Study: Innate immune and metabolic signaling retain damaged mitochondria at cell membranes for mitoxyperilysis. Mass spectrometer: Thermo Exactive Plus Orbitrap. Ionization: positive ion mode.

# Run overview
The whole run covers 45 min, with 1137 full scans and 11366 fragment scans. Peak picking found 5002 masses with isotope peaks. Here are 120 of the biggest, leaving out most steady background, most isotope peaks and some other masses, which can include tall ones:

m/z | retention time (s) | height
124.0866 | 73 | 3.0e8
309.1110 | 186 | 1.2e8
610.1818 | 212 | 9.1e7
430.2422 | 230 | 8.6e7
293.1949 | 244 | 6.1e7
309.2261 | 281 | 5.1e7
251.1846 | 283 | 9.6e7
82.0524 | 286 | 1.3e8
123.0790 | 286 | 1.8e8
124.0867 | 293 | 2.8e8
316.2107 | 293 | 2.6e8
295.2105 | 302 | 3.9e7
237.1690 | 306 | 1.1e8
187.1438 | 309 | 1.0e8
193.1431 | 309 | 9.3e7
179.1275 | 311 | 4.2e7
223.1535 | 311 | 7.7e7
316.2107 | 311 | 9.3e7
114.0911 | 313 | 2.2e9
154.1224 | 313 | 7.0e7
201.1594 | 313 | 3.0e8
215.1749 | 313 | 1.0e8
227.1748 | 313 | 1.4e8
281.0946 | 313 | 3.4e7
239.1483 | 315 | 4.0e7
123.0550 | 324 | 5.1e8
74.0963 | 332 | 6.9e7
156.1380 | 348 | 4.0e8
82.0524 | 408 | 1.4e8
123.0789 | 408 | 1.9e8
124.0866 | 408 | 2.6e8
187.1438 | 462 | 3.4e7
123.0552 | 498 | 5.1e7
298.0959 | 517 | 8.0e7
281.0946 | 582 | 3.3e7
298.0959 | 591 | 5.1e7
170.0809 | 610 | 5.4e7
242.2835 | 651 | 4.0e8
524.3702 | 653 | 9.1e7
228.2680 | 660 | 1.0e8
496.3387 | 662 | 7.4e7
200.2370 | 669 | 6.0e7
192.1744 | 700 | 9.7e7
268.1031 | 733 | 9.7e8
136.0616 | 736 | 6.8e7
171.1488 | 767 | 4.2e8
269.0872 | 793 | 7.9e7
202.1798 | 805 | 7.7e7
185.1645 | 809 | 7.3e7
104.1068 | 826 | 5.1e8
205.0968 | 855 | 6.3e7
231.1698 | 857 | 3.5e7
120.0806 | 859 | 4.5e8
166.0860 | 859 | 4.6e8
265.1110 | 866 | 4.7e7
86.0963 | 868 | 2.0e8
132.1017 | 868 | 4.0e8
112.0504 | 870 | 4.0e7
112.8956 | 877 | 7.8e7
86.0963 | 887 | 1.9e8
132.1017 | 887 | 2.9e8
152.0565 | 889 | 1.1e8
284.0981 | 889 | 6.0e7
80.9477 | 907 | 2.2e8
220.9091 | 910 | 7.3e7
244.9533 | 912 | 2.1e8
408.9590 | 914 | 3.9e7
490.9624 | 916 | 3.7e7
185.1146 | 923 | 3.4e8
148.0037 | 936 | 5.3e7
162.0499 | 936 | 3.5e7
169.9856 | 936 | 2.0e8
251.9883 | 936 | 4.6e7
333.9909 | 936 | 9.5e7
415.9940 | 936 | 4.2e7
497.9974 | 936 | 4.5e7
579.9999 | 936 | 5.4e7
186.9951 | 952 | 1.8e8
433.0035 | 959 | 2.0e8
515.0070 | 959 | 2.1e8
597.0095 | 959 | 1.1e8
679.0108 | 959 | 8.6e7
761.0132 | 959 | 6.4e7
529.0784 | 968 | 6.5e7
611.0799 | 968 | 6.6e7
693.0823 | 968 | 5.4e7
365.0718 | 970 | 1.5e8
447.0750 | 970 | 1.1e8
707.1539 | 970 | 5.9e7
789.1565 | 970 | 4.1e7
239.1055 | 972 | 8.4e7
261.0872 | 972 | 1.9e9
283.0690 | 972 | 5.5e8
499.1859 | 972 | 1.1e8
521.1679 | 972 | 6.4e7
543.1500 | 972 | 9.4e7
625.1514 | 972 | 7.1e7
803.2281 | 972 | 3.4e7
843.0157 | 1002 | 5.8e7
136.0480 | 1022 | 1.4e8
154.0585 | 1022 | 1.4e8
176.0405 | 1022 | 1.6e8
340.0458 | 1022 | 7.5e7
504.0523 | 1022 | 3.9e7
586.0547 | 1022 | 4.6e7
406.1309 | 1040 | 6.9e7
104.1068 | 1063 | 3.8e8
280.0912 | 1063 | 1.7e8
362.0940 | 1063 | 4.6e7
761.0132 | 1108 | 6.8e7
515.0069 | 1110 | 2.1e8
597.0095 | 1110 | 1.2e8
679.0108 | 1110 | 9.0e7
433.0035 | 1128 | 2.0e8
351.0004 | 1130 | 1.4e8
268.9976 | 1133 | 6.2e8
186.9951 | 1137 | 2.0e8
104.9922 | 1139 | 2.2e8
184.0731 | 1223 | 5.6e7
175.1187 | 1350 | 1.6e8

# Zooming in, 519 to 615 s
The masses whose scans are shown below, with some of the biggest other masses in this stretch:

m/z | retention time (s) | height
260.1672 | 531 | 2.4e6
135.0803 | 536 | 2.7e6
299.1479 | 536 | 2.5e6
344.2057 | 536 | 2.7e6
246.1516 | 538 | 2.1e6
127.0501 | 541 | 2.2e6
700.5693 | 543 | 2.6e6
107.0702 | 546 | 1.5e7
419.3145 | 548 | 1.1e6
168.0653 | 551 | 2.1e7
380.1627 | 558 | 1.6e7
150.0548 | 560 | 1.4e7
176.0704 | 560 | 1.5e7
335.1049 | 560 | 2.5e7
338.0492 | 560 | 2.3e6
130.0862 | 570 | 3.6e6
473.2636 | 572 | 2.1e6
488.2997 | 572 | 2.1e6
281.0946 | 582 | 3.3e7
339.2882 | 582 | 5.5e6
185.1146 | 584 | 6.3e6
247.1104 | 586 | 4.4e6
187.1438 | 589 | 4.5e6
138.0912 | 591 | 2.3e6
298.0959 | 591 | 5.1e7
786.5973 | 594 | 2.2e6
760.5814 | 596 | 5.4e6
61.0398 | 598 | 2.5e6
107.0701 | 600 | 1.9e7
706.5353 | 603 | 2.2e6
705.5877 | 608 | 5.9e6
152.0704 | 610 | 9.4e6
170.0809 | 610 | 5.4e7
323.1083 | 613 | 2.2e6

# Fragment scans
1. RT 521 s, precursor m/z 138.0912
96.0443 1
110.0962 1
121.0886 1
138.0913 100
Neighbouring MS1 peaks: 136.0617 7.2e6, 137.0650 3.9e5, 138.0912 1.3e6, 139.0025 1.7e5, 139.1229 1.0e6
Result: Composition C8H12NO+; not identified further. Confidence 0.96.
Assigned peaks:
96.0443 C5H6NO+ (loss of C3H6)
110.0962 C7H12N+ (loss of CO)
121.0886 C8H11N+•
138.0913 C8H12NO+ precursor

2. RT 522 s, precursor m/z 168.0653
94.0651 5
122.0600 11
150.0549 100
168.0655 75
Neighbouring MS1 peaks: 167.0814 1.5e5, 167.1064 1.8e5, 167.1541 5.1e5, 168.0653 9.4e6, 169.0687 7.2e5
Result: Ion C8H10NO3+, likely [M+H]+ of C8H9NO3; structure open. Confidence 1.00. Likely class: Pyridines and derivatives.
Ranked candidates for C8H9NO3 [M+H]+:
Pyridoxal, Cc1ncc(CO)c(C=O)c1O (0.15)
other (0.85)
Assigned peaks:
94.0651 C6H8N+ (loss of C2H2O3)
122.0600 C7H8NO+ (loss of CH2O2)
150.0549 C8H8NO2+ (loss of H2O)
168.0655 C8H10NO3+ precursor

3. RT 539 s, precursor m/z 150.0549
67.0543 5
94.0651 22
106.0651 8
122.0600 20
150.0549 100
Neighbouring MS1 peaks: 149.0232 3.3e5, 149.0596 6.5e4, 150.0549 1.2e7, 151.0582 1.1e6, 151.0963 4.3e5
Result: Composition C8H8NO2+; not identified further. Confidence 1.00.
Assigned peaks:
67.0543 C5H7+ (loss of C3HNO2)
94.0651 C6H8N+ (loss of C2O2)
106.0651 C7H8N+ (loss of CO2)
122.0600 C7H8NO+ (loss of CO)
150.0549 C8H8NO2+ precursor

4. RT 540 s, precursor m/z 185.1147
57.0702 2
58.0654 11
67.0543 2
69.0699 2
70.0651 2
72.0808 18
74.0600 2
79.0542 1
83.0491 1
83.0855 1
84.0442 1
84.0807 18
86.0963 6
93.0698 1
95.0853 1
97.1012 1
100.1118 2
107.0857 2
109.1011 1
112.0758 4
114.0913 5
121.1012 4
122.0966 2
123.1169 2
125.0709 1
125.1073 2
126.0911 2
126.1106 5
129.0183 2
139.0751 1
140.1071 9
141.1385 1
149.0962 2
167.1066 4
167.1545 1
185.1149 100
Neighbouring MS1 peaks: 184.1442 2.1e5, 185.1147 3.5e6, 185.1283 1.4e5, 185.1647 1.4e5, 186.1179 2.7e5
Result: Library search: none. Formula: undetermined. Fragments with one fitting formula: 140.1071 C8H14NO+, 126.0911 C7H12NO+, 125.1073 C7H13N2+, 125.0709 C6H9N2O+, 114.0913 C6H12NO+, 112.0758 C6H10NO+, 57.0702 C4H9+.

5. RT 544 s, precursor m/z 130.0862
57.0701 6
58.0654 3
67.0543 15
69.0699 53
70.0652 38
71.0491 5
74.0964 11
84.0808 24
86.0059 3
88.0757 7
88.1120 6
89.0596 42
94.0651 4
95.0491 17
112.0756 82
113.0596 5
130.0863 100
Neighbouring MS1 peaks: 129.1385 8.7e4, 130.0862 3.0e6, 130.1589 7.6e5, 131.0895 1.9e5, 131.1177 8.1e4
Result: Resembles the [M+H]+ spectrum of Mevalolactone (CC1(O)CCOC(=O)C1, m/z 131.0703); the precursor differs by +HN -O. Ion C6H12NO2+, neutral C6H11NO2. Reads as O replaced by NH (such as acid to amide). The link is tentative.
Assigned peaks:
57.0701 C4H9+ (loss of C2H3NO2)
58.0654 C3H8N+ (loss of C3H4O2)
67.0543 C5H7+ (loss of CH5NO2)
69.0699 C5H9+ (loss of CH3NO2)
70.0652 C4H8N+ (loss of C2H4O2)
71.0491 C4H7O+ (loss of C2H5NO)
74.0964 C4H12N+ (loss of C2O2)
88.0757 C4H10NO+ (loss of C2H2O)
89.0596 C4H9O2+ (loss of C2H3N)
94.0651 C6H8N+ (loss of 2 H2O)
95.0491 C6H7O+ (loss of H2O + NH3)
112.0756 C6H10NO+ (loss of H2O)
113.0596 C6H9O2+ (loss of NH3)
130.0863 C6H12NO2+ precursor

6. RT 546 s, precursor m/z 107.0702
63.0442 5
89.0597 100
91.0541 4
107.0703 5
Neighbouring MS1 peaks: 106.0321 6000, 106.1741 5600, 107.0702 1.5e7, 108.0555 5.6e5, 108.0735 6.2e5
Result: Tentatively Diethylene glycol, OCCOCCO or a related isomer (C4H10O3, [M+H]+). Confidence 0.52. Likely class: Organooxygen compounds.
Ranked candidates for C4H10O3 [M+H]+:
Diethylene glycol, OCCOCCO (0.47)
other (0.53)
Assigned peaks:
63.0442 C2H7O2+ (loss of C2H4O)
89.0597 C4H9O2+ (loss of H2O)
107.0703 C4H11O3+ precursor

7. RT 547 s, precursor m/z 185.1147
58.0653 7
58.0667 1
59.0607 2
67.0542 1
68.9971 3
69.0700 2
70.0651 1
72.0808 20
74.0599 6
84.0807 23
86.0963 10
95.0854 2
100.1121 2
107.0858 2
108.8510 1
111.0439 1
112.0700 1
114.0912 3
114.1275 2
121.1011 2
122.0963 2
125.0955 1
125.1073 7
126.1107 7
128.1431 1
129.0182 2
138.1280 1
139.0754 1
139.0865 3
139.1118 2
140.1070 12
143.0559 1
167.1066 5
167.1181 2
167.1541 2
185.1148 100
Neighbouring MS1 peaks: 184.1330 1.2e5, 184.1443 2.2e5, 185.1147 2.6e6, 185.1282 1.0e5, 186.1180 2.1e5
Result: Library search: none. Formula: undetermined. Fragments with one fitting formula: 140.1070 C8H14NO+, 139.0865 C7H11N2O+, 125.1073 C7H13N2+, 114.0912 C6H12NO+, 111.0439 C6H7O2+.

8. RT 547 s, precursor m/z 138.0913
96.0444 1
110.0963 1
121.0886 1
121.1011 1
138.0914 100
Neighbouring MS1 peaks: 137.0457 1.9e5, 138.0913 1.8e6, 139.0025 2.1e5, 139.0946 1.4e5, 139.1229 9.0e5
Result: Composition C8H12NO+; not identified further. Confidence 0.94.
Assigned peaks:
96.0444 C5H6NO+ (loss of C3H6)
110.0963 C7H12N+ (loss of CO)
121.0886 C8H11N+•
138.0914 C8H12NO+ precursor

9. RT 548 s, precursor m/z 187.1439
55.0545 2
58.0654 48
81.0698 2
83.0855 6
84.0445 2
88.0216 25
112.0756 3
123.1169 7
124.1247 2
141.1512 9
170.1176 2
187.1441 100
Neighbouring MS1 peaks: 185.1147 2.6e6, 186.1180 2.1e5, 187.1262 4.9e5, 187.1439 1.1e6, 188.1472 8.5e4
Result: [M+H]+ of C9H18N2O2; best candidate, uncertain: 2,2,6,6-tetramethyl-4-nitropiperidine, CC1(C)CC([N+](=O)[O-])CC(C)(C)N1. Confidence 0.60.
Ranked candidates for C9H18N2O2 [M+H]+:
2,2,6,6-tetramethyl-4-nitropiperidine, CC1(C)CC([N+](=O)[O-])CC(C)(C)N1 (0.60)
other (0.40)
Assigned peaks:
58.0654 C3H8N+
83.0855 C6H11+
84.0445 C4H6NO+
112.0756 C6H10NO+ (loss of C3H9NO)
187.1441 C9H19N2O2+ precursor

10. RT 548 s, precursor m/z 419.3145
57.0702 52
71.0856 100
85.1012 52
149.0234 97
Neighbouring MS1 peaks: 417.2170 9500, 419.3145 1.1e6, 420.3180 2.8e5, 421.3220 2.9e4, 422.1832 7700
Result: The ion is best explained as C26H43O4+.
Assigned peaks:
57.0702 C4H9+
71.0856 C5H11+
85.1012 C6H13+
149.0234 C8H5O3+

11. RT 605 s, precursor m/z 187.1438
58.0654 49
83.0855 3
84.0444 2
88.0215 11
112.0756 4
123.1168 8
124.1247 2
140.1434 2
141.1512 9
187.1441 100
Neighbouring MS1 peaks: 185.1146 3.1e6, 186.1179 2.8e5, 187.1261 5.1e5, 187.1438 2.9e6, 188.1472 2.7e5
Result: [M+H]+ of C9H18N2O2; best candidate, uncertain: 2,2,6,6-tetramethyl-4-nitropiperidine, CC1(C)CC([N+](=O)[O-])CC(C)(C)N1. Confidence 0.61.
Ranked candidates for C9H18N2O2 [M+H]+:
2,2,6,6-tetramethyl-4-nitropiperidine, CC1(C)CC([N+](=O)[O-])CC(C)(C)N1 (0.61)
other (0.39)
Assigned peaks:
58.0654 C3H8N+
83.0855 C6H11+
112.0756 C6H10NO+ (loss of C3H9NO)
187.1441 C9H19N2O2+ precursor

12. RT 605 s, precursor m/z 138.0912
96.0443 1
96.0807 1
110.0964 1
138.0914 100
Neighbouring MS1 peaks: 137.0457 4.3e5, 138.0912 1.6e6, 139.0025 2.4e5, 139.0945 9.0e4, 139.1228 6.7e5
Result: Ion C8H12NO+, likely [M+H]+ of C8H11NO; structure open. Confidence 0.76.
Ranked candidates for C8H11NO [M+H]+:
5-methyl-2,5,6,7-tetrahydropyrrolizin-3-one, CC1CCC2=CCC(=O)N21 (0.05)
2-prop-2-enyl-2,5-dihydro-1H-pyridin-6-one, C=CCC1C=CCC(=O)N1 (0.04)
2-methyl-4-propan-2-ylpyrrol-3-one, CC1=NC=C(C(C)C)C1=O (0.04)
other (0.87)
Assigned peaks:
96.0443 C5H6NO+ (loss of C3H6)
96.0807 C6H10N+ (loss of C2H2O)
110.0964 C7H12N+ (loss of CO)
138.0914 C8H12NO+ precursor

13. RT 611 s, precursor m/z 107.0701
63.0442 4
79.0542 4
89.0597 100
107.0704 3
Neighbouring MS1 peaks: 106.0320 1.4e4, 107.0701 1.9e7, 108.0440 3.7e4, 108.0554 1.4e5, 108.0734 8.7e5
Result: Tentatively Diethylene glycol, OCCOCCO or a related isomer (C4H10O3, [M+H]+). Confidence 0.52. Likely class: Organooxygen compounds.
Ranked candidates for C4H10O3 [M+H]+:
Diethylene glycol, OCCOCCO (0.47)
other (0.53)
Assigned peaks:
63.0442 C2H7O2+ (loss of C2H4O)
89.0597 C4H9O2+ (loss of H2O)
107.0704 C4H11O3+ precursor

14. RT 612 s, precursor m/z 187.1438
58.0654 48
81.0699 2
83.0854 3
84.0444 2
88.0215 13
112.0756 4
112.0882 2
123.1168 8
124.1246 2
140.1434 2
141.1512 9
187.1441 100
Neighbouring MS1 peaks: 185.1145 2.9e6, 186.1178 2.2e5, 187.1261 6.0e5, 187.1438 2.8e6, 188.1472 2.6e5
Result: [M+H]+ of C9H18N2O2; best candidate, uncertain: 2,2,6,6-tetramethyl-4-nitropiperidine, CC1(C)CC([N+](=O)[O-])CC(C)(C)N1. Confidence 0.61.
Ranked candidates for C9H18N2O2 [M+H]+:
2,2,6,6-tetramethyl-4-nitropiperidine, CC1(C)CC([N+](=O)[O-])CC(C)(C)N1 (0.61)
other (0.39)
Assigned peaks:
58.0654 C3H8N+
83.0854 C6H11+
112.0756 C6H10NO+ (loss of C3H9NO)
187.1441 C9H19N2O2+ precursor

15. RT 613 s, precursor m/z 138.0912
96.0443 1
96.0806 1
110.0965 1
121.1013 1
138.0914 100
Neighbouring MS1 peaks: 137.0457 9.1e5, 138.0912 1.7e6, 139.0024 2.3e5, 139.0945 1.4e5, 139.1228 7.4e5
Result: Ion C8H12NO+, likely [M+H]+ of C8H11NO; structure open. Confidence 0.74.
Ranked candidates for C8H11NO [M+H]+:
3-propan-2-yl-3H-pyridin-2-one, CC(C)C1C=CC=NC1=O (0.11)
5-methyl-2,5,6,7-tetrahydropyrrolizin-3-one, CC1CCC2=CCC(=O)N21 (0.06)
2-prop-2-enyl-2,5-dihydro-1H-pyridin-6-one, C=CCC1C=CCC(=O)N1 (0.04)
other (0.79)
Assigned peaks:
96.0443 C5H6NO+ (loss of C3H6)
96.0806 C6H10N+ (loss of C2H2O)
110.0965 C7H12N+ (loss of CO)
138.0914 C8H12NO+ precursor

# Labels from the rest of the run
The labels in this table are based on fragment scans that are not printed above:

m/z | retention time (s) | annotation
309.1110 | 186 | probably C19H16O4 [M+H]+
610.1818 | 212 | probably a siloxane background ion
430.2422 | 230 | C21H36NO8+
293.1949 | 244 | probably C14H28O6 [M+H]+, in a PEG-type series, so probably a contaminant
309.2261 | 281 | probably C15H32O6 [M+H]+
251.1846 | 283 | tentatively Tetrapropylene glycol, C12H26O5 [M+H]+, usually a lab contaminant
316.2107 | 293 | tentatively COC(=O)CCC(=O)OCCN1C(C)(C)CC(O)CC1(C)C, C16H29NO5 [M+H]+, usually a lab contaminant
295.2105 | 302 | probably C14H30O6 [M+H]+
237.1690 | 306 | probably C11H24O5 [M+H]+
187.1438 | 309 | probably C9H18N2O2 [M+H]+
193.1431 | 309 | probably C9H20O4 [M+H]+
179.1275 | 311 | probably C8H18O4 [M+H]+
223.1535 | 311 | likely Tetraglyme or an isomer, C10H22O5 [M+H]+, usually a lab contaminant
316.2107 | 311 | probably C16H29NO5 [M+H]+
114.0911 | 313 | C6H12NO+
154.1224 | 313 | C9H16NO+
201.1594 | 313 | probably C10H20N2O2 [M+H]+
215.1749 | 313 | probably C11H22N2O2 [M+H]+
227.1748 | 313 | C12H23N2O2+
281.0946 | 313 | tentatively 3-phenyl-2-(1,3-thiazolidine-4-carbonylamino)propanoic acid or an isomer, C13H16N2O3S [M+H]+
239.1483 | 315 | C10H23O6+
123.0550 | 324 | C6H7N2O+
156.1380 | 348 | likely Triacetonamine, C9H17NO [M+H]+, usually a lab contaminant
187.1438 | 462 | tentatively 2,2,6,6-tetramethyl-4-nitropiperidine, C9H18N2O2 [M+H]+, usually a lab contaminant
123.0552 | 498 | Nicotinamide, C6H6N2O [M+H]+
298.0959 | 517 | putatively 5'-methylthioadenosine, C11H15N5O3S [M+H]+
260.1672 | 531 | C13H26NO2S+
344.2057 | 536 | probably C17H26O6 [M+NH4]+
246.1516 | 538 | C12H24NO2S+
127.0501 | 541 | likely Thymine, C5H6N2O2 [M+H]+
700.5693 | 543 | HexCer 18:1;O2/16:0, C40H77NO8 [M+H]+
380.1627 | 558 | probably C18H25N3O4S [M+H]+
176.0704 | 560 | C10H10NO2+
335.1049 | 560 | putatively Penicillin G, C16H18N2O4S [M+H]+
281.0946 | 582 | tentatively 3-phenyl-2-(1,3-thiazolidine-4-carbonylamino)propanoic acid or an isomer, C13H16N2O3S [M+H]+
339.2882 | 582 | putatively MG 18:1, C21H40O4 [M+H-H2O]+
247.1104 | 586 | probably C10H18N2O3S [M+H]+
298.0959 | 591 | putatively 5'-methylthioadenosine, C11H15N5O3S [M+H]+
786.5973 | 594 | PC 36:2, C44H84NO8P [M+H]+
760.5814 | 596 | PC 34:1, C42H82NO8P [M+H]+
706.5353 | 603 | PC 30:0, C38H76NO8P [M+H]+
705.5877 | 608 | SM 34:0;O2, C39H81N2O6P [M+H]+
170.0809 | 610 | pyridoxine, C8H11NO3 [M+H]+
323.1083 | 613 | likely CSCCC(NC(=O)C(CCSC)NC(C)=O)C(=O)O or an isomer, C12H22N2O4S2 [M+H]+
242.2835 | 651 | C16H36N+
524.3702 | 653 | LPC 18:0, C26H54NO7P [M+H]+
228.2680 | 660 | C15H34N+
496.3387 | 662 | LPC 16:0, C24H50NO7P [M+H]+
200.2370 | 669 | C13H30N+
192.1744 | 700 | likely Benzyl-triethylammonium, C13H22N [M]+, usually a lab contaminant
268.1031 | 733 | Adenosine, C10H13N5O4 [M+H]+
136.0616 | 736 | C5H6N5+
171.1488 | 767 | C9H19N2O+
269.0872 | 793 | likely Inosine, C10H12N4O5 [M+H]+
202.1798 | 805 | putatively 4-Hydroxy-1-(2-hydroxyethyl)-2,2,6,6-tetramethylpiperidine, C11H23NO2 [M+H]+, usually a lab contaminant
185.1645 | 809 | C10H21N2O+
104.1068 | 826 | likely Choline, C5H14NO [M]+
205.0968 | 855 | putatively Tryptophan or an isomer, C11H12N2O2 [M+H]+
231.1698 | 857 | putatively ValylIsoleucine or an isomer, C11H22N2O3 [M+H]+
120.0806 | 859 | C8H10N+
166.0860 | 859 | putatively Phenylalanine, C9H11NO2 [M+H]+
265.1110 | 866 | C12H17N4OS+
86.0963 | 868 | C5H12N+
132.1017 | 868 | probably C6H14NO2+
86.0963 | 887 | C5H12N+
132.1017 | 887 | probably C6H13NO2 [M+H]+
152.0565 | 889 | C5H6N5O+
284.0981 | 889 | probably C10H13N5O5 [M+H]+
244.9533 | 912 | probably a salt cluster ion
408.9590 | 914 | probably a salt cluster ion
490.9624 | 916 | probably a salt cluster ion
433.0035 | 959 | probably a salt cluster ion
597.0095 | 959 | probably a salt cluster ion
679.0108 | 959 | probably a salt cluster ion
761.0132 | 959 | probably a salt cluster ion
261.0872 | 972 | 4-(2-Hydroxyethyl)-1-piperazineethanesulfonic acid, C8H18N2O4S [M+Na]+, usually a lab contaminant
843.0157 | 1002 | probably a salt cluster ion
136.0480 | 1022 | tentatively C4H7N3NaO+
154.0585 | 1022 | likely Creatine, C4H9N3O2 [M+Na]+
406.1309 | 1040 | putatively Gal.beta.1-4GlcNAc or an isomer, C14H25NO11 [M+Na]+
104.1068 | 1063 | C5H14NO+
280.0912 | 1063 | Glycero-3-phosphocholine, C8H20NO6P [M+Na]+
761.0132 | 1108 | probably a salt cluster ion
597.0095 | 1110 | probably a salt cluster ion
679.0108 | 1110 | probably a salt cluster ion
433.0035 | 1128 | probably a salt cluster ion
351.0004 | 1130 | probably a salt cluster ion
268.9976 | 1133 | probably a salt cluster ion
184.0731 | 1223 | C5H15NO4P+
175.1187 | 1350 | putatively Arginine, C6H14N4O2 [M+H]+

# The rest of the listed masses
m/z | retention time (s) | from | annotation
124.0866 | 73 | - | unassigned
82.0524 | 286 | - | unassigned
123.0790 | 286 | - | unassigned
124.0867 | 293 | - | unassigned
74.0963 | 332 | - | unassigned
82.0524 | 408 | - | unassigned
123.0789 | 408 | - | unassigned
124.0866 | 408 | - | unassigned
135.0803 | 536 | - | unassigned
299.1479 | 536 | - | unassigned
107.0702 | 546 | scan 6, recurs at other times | tentatively Diethylene glycol or an isomer, C4H10O3 [M+H]+, usually a lab contaminant (perhaps background, or a peak's tail)
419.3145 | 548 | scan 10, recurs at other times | C26H43O4+ (perhaps background, or a peak's tail)
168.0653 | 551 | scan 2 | probably C8H9NO3 [M+H]+
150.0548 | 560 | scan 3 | C8H8NO2+
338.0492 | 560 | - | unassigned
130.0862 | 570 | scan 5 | probably C6H11NO2 [M+H]+
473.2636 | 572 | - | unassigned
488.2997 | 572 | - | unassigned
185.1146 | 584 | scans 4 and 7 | unassigned
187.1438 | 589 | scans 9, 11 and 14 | tentatively 2,2,6,6-tetramethyl-4-nitropiperidine, C9H18N2O2 [M+H]+, usually a lab contaminant
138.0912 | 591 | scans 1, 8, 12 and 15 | probably C8H11NO [M+H]+
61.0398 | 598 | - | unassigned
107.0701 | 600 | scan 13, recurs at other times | tentatively Diethylene glycol or an isomer, C4H10O3 [M+H]+, usually a lab contaminant (perhaps background, or a peak's tail)
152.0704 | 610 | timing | probably [M+H-H2O]+ of the molecule that gives 170.0809 (pyridoxine)
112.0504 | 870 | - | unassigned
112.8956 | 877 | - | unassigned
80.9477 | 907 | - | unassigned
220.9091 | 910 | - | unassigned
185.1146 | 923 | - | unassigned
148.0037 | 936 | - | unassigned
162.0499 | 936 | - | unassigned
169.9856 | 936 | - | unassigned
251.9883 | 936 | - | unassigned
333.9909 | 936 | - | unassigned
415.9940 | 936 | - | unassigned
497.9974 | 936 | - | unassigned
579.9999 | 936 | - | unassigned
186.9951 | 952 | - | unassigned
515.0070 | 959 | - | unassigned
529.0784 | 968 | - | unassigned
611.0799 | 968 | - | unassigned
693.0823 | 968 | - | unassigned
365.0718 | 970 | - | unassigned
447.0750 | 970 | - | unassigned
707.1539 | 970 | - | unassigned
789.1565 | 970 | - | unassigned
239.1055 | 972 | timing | probably [M+H]+ of the molecule that gives 261.0872 (C8H18N2O4S), usually a lab contaminant
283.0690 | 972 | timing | probably [M+2Na-H]+ of the molecule that gives 261.0872 (C8H18N2O4S), usually a lab contaminant
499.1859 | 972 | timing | probably [2M+Na]+ of the molecule that gives 261.0872 (C8H18N2O4S), usually a lab contaminant
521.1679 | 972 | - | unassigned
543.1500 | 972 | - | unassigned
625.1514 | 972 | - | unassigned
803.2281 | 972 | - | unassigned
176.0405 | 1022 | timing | probably [M+2Na-H]+ of the molecule that gives 154.0585 (likely Creatine)
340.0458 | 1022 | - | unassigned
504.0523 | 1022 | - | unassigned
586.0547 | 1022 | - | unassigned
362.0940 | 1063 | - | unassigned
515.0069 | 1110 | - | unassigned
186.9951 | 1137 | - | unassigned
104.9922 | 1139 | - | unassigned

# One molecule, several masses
- At 610 s, 2 masses probably come from one molecule, pyridoxine (C8H11NO3): 170.0809 [M+H]+ and 152.0704 [M+H-H2O]+.
- At 972 s, 4 masses probably come from one molecule, 4-(2-Hydroxyethyl)-1-piperazineethanesulfonic acid (C8H18N2O4S), usually a lab contaminant: 261.0872 [M+Na]+, 239.1055 [M+H]+, 283.0690 [M+2Na-H]+ and 499.1859 [2M+Na]+.
- At 1022 s, 2 masses probably come from one molecule, likely Creatine (C4H9N3O2): 154.0585 [M+Na]+ and 176.0405 [M+2Na-H]+.